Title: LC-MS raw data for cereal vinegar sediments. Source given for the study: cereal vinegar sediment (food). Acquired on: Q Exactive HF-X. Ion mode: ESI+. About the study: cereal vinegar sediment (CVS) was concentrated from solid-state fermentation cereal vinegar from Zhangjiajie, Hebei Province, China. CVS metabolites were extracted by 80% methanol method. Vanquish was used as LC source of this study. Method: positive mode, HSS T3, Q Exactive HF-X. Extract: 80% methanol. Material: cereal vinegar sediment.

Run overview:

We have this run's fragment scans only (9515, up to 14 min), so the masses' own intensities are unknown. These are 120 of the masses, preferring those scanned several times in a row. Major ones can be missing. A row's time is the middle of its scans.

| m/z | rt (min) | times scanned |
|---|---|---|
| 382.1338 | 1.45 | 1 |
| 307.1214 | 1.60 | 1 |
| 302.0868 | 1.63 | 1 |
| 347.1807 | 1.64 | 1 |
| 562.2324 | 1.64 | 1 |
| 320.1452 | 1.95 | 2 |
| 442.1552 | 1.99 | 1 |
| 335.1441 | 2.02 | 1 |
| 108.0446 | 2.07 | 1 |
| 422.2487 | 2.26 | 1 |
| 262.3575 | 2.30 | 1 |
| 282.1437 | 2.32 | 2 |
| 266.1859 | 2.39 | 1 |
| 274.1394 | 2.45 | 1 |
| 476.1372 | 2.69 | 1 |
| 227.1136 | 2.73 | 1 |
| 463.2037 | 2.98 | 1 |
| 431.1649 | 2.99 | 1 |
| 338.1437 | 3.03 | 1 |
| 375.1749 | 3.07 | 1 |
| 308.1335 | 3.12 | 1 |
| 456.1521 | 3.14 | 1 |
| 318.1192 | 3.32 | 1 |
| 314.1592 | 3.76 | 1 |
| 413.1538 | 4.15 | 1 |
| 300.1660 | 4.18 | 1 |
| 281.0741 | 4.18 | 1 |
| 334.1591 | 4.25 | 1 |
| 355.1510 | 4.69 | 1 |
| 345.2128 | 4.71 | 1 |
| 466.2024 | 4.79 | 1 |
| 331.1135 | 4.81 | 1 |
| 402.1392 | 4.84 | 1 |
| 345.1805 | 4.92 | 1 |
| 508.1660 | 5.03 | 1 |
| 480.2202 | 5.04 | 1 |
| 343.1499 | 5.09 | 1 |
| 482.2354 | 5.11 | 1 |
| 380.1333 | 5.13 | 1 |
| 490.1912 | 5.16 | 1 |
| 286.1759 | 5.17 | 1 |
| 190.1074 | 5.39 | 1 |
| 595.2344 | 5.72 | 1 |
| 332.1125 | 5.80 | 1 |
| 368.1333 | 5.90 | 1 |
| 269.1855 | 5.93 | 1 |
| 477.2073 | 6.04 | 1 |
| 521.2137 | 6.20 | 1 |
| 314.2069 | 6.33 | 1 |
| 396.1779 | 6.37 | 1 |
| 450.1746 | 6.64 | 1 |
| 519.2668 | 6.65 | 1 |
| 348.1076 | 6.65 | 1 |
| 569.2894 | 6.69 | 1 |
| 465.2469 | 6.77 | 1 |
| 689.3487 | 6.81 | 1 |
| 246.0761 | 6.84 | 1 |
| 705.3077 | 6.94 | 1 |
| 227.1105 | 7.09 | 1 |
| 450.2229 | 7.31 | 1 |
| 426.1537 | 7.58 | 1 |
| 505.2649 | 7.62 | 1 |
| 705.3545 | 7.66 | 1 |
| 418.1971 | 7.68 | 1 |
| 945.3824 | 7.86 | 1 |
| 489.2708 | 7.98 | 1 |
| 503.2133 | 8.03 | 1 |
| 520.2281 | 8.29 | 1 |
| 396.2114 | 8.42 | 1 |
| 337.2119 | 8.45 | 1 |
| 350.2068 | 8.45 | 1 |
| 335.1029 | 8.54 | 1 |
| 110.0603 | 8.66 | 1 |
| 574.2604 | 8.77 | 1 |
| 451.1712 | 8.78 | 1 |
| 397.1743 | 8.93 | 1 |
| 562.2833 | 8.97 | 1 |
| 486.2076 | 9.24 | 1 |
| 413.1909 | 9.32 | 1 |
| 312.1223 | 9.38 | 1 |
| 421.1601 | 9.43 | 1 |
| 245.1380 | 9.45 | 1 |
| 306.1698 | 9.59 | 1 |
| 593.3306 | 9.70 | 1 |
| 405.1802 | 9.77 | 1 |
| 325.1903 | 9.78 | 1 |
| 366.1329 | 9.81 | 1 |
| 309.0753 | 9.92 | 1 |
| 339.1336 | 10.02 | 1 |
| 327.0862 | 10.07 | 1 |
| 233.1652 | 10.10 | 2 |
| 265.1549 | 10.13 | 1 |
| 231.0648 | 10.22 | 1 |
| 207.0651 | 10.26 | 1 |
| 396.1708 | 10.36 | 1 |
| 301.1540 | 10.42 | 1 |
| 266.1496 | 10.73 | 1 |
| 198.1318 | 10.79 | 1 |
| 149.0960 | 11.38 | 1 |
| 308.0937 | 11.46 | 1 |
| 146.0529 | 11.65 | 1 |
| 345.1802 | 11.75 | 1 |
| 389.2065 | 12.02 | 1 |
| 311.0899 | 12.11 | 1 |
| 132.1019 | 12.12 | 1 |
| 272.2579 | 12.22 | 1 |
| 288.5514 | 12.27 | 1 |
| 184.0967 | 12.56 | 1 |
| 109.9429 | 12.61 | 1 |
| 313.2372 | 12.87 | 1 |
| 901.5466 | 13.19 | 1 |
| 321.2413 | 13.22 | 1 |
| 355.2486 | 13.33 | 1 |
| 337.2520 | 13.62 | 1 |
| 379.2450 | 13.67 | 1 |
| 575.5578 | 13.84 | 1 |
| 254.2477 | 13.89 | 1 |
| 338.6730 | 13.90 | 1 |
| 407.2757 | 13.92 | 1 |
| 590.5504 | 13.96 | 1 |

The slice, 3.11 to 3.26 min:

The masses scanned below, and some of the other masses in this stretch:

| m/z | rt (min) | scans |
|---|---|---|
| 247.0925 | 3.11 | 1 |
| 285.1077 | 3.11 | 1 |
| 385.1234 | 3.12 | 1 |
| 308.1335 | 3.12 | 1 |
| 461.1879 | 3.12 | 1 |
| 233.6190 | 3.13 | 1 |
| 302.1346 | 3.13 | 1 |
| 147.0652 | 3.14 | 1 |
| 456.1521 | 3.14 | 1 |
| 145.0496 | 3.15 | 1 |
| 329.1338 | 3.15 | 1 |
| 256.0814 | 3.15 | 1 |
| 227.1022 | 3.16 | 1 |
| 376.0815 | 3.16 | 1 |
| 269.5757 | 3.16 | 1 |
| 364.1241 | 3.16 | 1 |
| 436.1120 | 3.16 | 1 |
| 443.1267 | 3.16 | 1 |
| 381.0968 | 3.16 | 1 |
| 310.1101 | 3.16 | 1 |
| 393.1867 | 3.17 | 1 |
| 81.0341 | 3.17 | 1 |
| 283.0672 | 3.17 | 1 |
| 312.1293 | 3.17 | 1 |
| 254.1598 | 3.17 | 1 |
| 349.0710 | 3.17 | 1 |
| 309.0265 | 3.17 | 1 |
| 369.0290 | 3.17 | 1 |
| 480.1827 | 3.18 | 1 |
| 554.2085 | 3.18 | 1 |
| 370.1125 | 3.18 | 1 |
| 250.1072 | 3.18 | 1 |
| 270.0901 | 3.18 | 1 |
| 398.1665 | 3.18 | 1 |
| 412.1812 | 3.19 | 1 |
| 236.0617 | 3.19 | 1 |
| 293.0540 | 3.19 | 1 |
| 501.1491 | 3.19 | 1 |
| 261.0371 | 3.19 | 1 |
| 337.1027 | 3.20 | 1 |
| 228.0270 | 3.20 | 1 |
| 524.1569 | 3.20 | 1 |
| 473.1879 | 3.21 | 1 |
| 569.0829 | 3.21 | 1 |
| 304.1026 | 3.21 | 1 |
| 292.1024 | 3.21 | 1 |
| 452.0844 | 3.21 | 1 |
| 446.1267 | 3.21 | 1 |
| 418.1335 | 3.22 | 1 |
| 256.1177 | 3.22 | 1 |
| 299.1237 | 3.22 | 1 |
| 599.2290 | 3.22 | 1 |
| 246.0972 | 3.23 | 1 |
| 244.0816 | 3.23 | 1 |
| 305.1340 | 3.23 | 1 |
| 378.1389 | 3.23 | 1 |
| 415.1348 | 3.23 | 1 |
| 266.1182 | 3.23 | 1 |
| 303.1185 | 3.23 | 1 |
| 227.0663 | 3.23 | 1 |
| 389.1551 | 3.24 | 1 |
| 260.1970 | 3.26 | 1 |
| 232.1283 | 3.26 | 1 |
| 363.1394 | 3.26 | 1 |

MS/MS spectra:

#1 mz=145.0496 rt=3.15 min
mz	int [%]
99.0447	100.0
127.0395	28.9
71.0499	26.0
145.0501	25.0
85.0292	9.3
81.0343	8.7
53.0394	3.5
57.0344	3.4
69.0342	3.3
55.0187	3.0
Composition C6H9O4+; not identified further. Estimated probability 1.00.
Peak assignments: 145.0501 = precursor | 127.0395 = C6H7O3+ loss of H2O | 99.0447 = C5H7O2+ loss of CH2O2 | 85.0292 = C4H5O2+ loss of C2H4O2 | 81.0343 = C5H5O+ loss of CH2O2 + H2O | 71.0499 = C4H7O+ loss of C2H2O3

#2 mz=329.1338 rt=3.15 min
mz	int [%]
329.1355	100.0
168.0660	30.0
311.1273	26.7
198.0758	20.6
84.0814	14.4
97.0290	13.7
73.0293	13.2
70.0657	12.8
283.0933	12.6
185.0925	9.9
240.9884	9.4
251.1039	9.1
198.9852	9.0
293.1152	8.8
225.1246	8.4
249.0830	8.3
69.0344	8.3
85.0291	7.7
Ion formula probably C14H21N2O7+. Estimated probability 0.78.
Peak assignments: 329.1355 = precursor | 293.1152 = C14H17N2O5+ loss of 2 H2O | 283.0933 = C12H15N2O6+ loss of C2H6O | 251.1039 = C12H15N2O4+ loss of C2H6O3 | 225.1246 = C11H17N2O3+ | 185.0925 = C8H13N2O3+ | 168.0660 = C8H10NO3+ | 97.0290 = C5H5O2+ | 85.0291 = C4H5O2+ | 84.0814 = C5H10N+ | 73.0293 = C3H5O2+ | 70.0657 = C4H8N+ | 69.0344 = C4H5O+

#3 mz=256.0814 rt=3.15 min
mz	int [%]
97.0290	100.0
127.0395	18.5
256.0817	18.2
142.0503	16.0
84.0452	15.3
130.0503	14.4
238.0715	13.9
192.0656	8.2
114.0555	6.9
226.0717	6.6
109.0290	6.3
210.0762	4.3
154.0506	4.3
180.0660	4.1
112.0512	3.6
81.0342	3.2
Composition C11H14NO6+; not identified further. Estimated probability 0.99. Class: Carboxylic acids and derivatives.
Peak assignments: 256.0817 = precursor | 238.0715 = C11H12NO5+ loss of H2O | 226.0717 = C10H12NO5+ loss of CH2O | 210.0762 = C10H12NO4+ loss of CH2O2 | 192.0656 = C10H10NO3+ loss of CH2O2 + H2O | 180.0660 = C9H10NO3+ loss of C2H4O3 | 154.0506 = C7H8NO3+ | 142.0503 = C6H8NO3+ | 130.0503 = C5H8NO3+ | 127.0395 = C6H7O3+ | 114.0555 = C5H8NO2+ | 109.0290 = C6H5O2+ | 97.0290 = C5H5O2+ | 84.0452 = C4H6NO+

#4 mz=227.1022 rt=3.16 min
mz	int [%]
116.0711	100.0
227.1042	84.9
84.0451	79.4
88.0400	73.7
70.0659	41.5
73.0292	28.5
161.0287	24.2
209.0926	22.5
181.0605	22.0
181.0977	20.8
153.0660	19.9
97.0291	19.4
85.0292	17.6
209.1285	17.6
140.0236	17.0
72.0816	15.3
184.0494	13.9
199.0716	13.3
Composition C10H15N2O4+; not identified further. Estimated probability 0.99. Class: Carboxylic acids and derivatives.
Peak assignments: 227.1042 = precursor | 209.0926 = C10H13N2O3+ loss of H2O | 199.0716 = C8H11N2O4+ loss of C2H4 | 184.0494 = C7H8N2O4+• | 181.0977 = C9H13N2O2+ loss of CH2O2 | 153.0660 = C7H9N2O2+ loss of C3H6O2 | 116.0711 = C5H10NO2+ | 97.0291 = C5H5O2+ | 88.0400 = C3H6NO2+ | 85.0292 = C4H5O2+ | 84.0451 = C4H6NO+ | 73.0292 = C3H5O2+ | 72.0816 = C4H10N+ | 70.0659 = C4H8N+

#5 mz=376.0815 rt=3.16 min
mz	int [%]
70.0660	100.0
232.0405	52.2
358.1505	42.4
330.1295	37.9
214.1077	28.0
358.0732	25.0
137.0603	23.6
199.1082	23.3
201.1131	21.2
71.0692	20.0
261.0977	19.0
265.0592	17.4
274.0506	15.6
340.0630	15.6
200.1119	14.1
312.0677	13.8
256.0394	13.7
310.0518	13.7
Precursor loses H2O to 358.0732, 2 H2O to 340.0630, CH2O2 + H2O to 312.0677. Low-mass fragments fit 70.0660 C4H8N+.

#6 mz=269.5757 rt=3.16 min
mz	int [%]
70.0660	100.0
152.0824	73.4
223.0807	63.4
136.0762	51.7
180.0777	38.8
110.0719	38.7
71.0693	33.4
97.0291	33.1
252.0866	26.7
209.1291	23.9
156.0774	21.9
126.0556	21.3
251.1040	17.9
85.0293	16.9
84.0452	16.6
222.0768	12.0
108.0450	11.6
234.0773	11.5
Unknown.

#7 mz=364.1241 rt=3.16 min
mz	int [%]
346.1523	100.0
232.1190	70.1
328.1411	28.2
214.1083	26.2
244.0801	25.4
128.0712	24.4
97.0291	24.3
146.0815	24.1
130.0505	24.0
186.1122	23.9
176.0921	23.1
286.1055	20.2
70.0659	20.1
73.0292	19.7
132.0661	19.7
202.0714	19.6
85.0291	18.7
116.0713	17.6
Ion formula probably C14H22NO10+. Estimated probability 0.73.
Peak assignments: 286.1055 = C13H18O7+• | 232.1190 = C10H18NO5+ | 214.1083 = C10H16NO4+ | 202.0714 = C8H12NO5+ | 176.0921 = C7H14NO4+ | 146.0815 = C6H12NO3+ | 132.0661 = C5H10NO3+ | 130.0505 = C5H8NO3+ | 128.0712 = C6H10NO2+ | 116.0713 = C5H10NO2+ | 97.0291 = C5H5O2+ | 85.0291 = C4H5O2+ | 73.0292 = C3H5O2+ | 70.0659 = C4H8N+

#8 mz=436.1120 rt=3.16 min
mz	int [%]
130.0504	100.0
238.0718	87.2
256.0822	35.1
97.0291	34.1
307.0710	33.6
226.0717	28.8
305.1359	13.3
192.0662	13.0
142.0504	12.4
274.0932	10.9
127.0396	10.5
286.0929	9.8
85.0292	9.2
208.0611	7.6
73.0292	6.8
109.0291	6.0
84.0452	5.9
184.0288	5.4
Precursor loses C5H7NO3 to 307.0710. Low-mass fragments fit 142.0504 C6H8NO3+, 130.0504 C5H8NO3+, 127.0396 C6H7O3+, 109.0291 C6H5O2+, 97.0291 C5H5O2+, 85.0292 C4H5O2+, 84.0452 C4H6NO+, 73.0292 C3H5O2+. Formula candidates: C13H26NO13S+, score 0.14.

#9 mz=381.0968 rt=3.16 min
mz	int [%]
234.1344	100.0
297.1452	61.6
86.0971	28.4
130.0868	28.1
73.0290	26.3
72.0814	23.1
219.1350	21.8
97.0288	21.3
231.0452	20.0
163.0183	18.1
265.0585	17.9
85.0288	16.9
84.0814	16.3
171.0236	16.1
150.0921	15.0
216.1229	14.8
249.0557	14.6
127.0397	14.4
Precursor loses C5H8O4 to 249.0557. Low-mass fragments fit 150.0921 C9H12NO+, 130.0868 C6H12NO2+, 127.0397 C6H7O3+, 97.0288 C5H5O2+, 86.0971 C5H12N+, 85.0288 C4H5O2+, 84.0814 C5H10N+, 73.0290 C3H5O2+, 72.0814 C4H10N+.

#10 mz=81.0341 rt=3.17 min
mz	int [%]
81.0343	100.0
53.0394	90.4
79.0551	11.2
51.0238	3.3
Precursor loses CO to 53.0394.

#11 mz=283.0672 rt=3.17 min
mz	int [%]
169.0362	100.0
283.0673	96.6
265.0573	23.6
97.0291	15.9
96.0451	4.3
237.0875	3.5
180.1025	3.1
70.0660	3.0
Ion C10H11N4O6+, likely [M+H]+ of C10H10N4O6; structure open. Estimated probability 0.84.
Peak assignments: 283.0673 = precursor | 265.0573 = C10H9N4O5+ loss of H2O | 169.0362 = C5H5N4O3+ | 97.0291 = C5H5O2+ | 96.0451 = C5H6NO+

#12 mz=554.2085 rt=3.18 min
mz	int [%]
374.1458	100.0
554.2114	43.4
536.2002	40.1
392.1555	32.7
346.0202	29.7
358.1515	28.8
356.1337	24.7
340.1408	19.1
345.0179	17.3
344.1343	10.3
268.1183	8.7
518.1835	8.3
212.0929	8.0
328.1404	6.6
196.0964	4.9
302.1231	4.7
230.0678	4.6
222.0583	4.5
Precursor loses H2O to 536.2002.

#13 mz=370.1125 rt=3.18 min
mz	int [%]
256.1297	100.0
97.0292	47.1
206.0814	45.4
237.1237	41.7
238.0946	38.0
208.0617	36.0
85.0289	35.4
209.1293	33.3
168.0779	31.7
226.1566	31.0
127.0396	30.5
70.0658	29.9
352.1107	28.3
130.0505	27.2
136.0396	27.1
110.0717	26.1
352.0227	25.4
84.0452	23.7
Precursor loses C6H10O5 to 208.0617. Low-mass fragments fit 130.0505 C5H8NO3+, 127.0396 C6H7O3+, 110.0717 C5H8N3+, 97.0292 C5H5O2+, 85.0289 C4H5O2+, 84.0452 C4H6NO+, 70.0658 C4H8N+.

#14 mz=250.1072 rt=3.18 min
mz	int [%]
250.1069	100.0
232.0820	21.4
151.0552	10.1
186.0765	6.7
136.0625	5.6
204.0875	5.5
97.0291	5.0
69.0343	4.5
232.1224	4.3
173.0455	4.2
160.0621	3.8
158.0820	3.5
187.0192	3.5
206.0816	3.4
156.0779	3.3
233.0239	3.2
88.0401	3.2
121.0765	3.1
Low-mass fragments fit 160.0621 C7H6N5+, 158.0820 C7H12NO3+, 136.0625 C5H6N5+, 121.0765 C7H9N2+, 97.0291 C5H5O2+, 88.0401 C3H6NO2+, 69.0343 C4H5O+.

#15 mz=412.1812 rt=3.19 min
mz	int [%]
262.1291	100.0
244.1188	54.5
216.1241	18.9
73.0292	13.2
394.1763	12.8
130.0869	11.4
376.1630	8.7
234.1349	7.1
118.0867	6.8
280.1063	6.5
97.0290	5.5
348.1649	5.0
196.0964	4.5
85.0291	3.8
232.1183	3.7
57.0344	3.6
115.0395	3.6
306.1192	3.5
Ion C16H30NO11+, likely [M+H]+ of C16H29NO11; structure open. Estimated probability 0.95. Class: Carboxylic acids and derivatives.
Peak assignments: 376.1630 = C16H26NO9+ loss of 2 H2O | 262.1291 = C11H20NO6+ | 244.1188 = C11H18NO5+ | 234.1349 = C10H20NO5+ | 216.1241 = C10H18NO4+ | 130.0869 = C6H12NO2+ | 118.0867 = C5H12NO2+ | 97.0290 = C5H5O2+ | 73.0292 = C3H5O2+

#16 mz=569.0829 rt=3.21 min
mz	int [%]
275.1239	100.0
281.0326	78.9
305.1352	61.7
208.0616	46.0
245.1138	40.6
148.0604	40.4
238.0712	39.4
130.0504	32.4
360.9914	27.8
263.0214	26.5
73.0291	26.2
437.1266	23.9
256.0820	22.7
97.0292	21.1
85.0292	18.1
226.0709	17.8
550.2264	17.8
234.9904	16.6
Low-mass fragments fit 130.0504 C5H8NO3+, 97.0292 C5H5O2+, 85.0292 C4H5O2+, 73.0291 C3H5O2+.

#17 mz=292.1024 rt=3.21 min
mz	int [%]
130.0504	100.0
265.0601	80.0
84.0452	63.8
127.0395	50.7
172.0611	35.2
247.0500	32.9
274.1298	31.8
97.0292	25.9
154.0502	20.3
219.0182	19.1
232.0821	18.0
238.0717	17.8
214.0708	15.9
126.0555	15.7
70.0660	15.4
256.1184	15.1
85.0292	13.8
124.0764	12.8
Composition C11H18NO8+; not identified further. Estimated probability 1.00.
Peak assignments: 238.0717 = C11H12NO5+ loss of 3 H2O | 232.0821 = C9H14NO6+ loss of C2H4O2 | 172.0611 = C7H10NO4+ | 154.0502 = C7H8NO3+ | 130.0504 = C5H8NO3+ | 127.0395 = C6H7O3+ | 126.0555 = C6H8NO2+ | 124.0764 = C7H10NO+ | 97.0292 = C5H5O2+ | 85.0292 = C4H5O2+ | 84.0452 = C4H6NO+ | 70.0660 = C4H8N+

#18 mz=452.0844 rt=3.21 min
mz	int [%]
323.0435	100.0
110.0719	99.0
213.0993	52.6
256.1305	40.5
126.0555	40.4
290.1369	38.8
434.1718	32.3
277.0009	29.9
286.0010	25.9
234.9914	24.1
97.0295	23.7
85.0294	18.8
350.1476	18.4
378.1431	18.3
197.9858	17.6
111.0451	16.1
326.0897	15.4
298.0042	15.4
Precursor loses C5H7NO3 to 323.0435. Low-mass fragments fit 126.0555 C6H8NO2+, 111.0451 C6H7O2+, 110.0719 C5H8N3+, 85.0294 C4H5O2+.

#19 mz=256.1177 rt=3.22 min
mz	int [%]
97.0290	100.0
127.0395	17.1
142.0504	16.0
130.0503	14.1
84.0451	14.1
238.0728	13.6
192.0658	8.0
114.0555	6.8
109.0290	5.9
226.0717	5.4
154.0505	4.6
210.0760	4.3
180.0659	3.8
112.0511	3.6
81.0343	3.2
Composition C12H18NO5+; not identified further. Estimated probability 0.98.
Peak assignments: 226.0717 = C10H12NO5+ loss of C2H6 | 192.0658 = C10H10NO3+ | 154.0505 = C7H8NO3+ | 142.0504 = C6H8NO3+ | 130.0503 = C5H8NO3+ | 127.0395 = C6H7O3+ | 114.0555 = C5H8NO2+ | 109.0290 = C6H5O2+ | 97.0290 = C5H5O2+ | 84.0451 = C4H6NO+

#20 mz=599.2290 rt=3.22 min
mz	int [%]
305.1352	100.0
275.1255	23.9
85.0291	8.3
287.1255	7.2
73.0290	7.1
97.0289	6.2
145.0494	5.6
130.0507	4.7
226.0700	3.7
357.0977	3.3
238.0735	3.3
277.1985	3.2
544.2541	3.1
Precursor loses C12H20O10 to 275.1255. Low-mass fragments fit 97.0289 C5H5O2+, 85.0291 C4H5O2+, 73.0290 C3H5O2+.

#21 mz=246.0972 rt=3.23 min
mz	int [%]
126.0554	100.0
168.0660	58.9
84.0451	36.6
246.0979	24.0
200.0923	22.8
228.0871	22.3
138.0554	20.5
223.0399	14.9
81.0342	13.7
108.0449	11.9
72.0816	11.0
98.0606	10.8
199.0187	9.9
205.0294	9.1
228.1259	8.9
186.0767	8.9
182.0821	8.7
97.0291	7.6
Composition C10H16NO6+; not identified further. Estimated probability 1.00.
Peak assignments: 246.0979 = precursor | 228.0871 = C10H14NO5+ loss of H2O | 200.0923 = C9H14NO4+ loss of CH2O2 | 186.0767 = C8H12NO4+ loss of C2H4O2 | 182.0821 = C9H12NO3+ loss of CH2O2 + H2O | 168.0660 = C8H10NO3+ loss of C2H6O3 | 138.0554 = C7H8NO2+ | 126.0554 = C6H8NO2+ | 108.0449 = C6H6NO+ | 98.0606 = C5H8NO+ | 97.0291 = C5H5O2+ | 84.0451 = C4H6NO+ | 81.0342 = C5H5O+ | 72.0816 = C4H10N+

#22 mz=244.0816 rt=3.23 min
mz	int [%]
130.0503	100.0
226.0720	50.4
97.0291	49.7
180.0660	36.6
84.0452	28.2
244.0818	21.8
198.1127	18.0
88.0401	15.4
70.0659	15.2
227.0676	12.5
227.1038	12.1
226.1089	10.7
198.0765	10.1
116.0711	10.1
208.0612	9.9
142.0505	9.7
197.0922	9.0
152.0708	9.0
Composition C10H14NO6+; not identified further. Estimated probability 1.00. Class: Carboxylic acids and derivatives.
Peak assignments: 244.0818 = precursor | 226.0720 = C10H12NO5+ loss of H2O | 208.0612 = C10H10NO4+ loss of 2 H2O | 198.0765 = C9H12NO4+ loss of CH2O2 | 180.0660 = C9H10NO3+ loss of CH2O2 + H2O | 152.0708 = C8H10NO2+ loss of C2H4O4 | 142.0505 = C6H8NO3+ | 130.0503 = C5H8NO3+ | 116.0711 = C5H10NO2+ | 97.0291 = C5H5O2+ | 88.0401 = C3H6NO2+ | 84.0452 = C4H6NO+ | 70.0659 = C4H8N+

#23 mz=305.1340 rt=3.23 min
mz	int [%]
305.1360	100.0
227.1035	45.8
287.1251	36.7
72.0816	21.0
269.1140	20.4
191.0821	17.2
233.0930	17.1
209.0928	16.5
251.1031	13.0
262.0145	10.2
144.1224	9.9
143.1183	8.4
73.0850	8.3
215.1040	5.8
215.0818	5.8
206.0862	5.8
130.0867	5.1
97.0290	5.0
Formula only (level 4): ion C12H21N2O7+; adduct uncertain.
Peak assignments: 305.1360 = precursor | 287.1251 = C12H19N2O6+ loss of H2O | 269.1140 = C12H17N2O5+ loss of 2 H2O | 251.1031 = C12H15N2O4+ loss of 3 H2O | 233.0930 = C12H13N2O3+ | 227.1035 = C10H15N2O4+ loss of C2H6O3 | 215.1040 = C9H15N2O4+ loss of C3H6O3 | 215.0818 = C12H11N2O2+ | 209.0928 = C10H13N2O3+ | 191.0821 = C10H11N2O2+ | 143.1183 = C7H15N2O+ | 130.0867 = C6H12NO2+ | 97.0290 = C5H5O2+ | 72.0816 = C4H10N+

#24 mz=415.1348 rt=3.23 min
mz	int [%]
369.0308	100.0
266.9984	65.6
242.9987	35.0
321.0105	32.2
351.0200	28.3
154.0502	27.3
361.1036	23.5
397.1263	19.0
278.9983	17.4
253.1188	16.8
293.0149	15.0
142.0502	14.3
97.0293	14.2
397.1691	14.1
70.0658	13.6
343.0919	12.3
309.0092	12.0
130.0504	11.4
Precursor loses H2O to 397.1263. Low-mass fragments fit 154.0502 C7H8NO3+, 142.0502 C6H8NO3+, 130.0504 C5H8NO3+, 97.0293 C5H5O2+, 70.0658 C4H8N+.

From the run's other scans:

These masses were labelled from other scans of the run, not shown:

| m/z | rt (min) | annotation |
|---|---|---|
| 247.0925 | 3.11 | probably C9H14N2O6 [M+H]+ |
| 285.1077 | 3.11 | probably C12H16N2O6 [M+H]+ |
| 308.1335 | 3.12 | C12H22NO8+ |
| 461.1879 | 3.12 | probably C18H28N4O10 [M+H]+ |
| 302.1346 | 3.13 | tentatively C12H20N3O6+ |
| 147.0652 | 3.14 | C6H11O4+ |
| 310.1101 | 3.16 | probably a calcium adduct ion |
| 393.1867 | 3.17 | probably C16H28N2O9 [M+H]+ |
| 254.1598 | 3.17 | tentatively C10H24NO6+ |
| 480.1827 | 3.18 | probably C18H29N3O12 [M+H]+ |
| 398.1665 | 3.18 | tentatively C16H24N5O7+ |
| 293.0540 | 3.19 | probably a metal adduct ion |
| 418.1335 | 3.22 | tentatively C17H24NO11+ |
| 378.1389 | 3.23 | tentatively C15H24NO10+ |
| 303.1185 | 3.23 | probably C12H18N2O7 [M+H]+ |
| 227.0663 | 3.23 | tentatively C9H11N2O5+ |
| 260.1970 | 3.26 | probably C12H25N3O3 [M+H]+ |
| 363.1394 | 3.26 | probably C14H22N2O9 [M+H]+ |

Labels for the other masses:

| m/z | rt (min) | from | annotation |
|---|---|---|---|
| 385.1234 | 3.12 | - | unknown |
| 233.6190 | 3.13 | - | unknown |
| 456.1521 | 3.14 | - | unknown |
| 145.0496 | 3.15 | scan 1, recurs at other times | C6H9O4+ (perhaps background, or a peak's tail) |
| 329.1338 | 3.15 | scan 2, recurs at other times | tentatively C14H21N2O7+ (perhaps background, or a peak's tail) |
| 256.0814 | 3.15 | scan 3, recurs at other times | C11H14NO6+ (perhaps background, or a peak's tail) |
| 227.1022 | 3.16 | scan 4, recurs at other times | C10H15N2O4+ (perhaps background, or a peak's tail) |
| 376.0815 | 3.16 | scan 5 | unknown |
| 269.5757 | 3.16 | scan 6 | unknown |
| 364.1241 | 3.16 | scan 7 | tentatively C14H22NO10+ |
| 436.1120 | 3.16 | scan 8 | unknown |
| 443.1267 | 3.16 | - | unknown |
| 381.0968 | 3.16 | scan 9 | unknown |
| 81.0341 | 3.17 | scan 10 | unknown |
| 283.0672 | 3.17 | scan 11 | probably C10H10N4O6 [M+H]+ |
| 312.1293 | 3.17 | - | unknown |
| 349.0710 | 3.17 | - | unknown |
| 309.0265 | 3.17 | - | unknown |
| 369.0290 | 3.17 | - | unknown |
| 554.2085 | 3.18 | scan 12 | unknown |
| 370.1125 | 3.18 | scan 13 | unknown |
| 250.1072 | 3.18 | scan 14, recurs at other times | unknown (perhaps background, or a peak's tail) |
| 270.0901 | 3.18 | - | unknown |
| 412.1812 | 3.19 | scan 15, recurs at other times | probably C16H29NO11 [M+H]+ (perhaps background, or a peak's tail) |
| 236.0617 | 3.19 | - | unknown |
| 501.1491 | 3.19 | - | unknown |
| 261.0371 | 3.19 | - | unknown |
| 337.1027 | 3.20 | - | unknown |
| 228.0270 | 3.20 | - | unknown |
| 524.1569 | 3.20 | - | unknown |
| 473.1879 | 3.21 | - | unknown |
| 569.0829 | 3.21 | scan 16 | unknown |
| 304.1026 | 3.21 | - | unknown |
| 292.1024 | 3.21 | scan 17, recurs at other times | C11H18NO8+ (perhaps background, or a peak's tail) |
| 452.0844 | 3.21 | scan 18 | unknown |
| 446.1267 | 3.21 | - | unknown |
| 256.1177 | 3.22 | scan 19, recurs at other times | C12H18NO5+ (perhaps background, or a peak's tail) |
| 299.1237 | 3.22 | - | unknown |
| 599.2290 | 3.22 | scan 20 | unknown |
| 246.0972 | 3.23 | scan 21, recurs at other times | C10H16NO6+ (perhaps background, or a peak's tail) |
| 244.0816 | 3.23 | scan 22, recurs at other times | C10H14NO6+ (perhaps background, or a peak's tail) |
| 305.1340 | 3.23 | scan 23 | C12H21N2O7+ |
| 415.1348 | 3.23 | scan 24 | unknown |
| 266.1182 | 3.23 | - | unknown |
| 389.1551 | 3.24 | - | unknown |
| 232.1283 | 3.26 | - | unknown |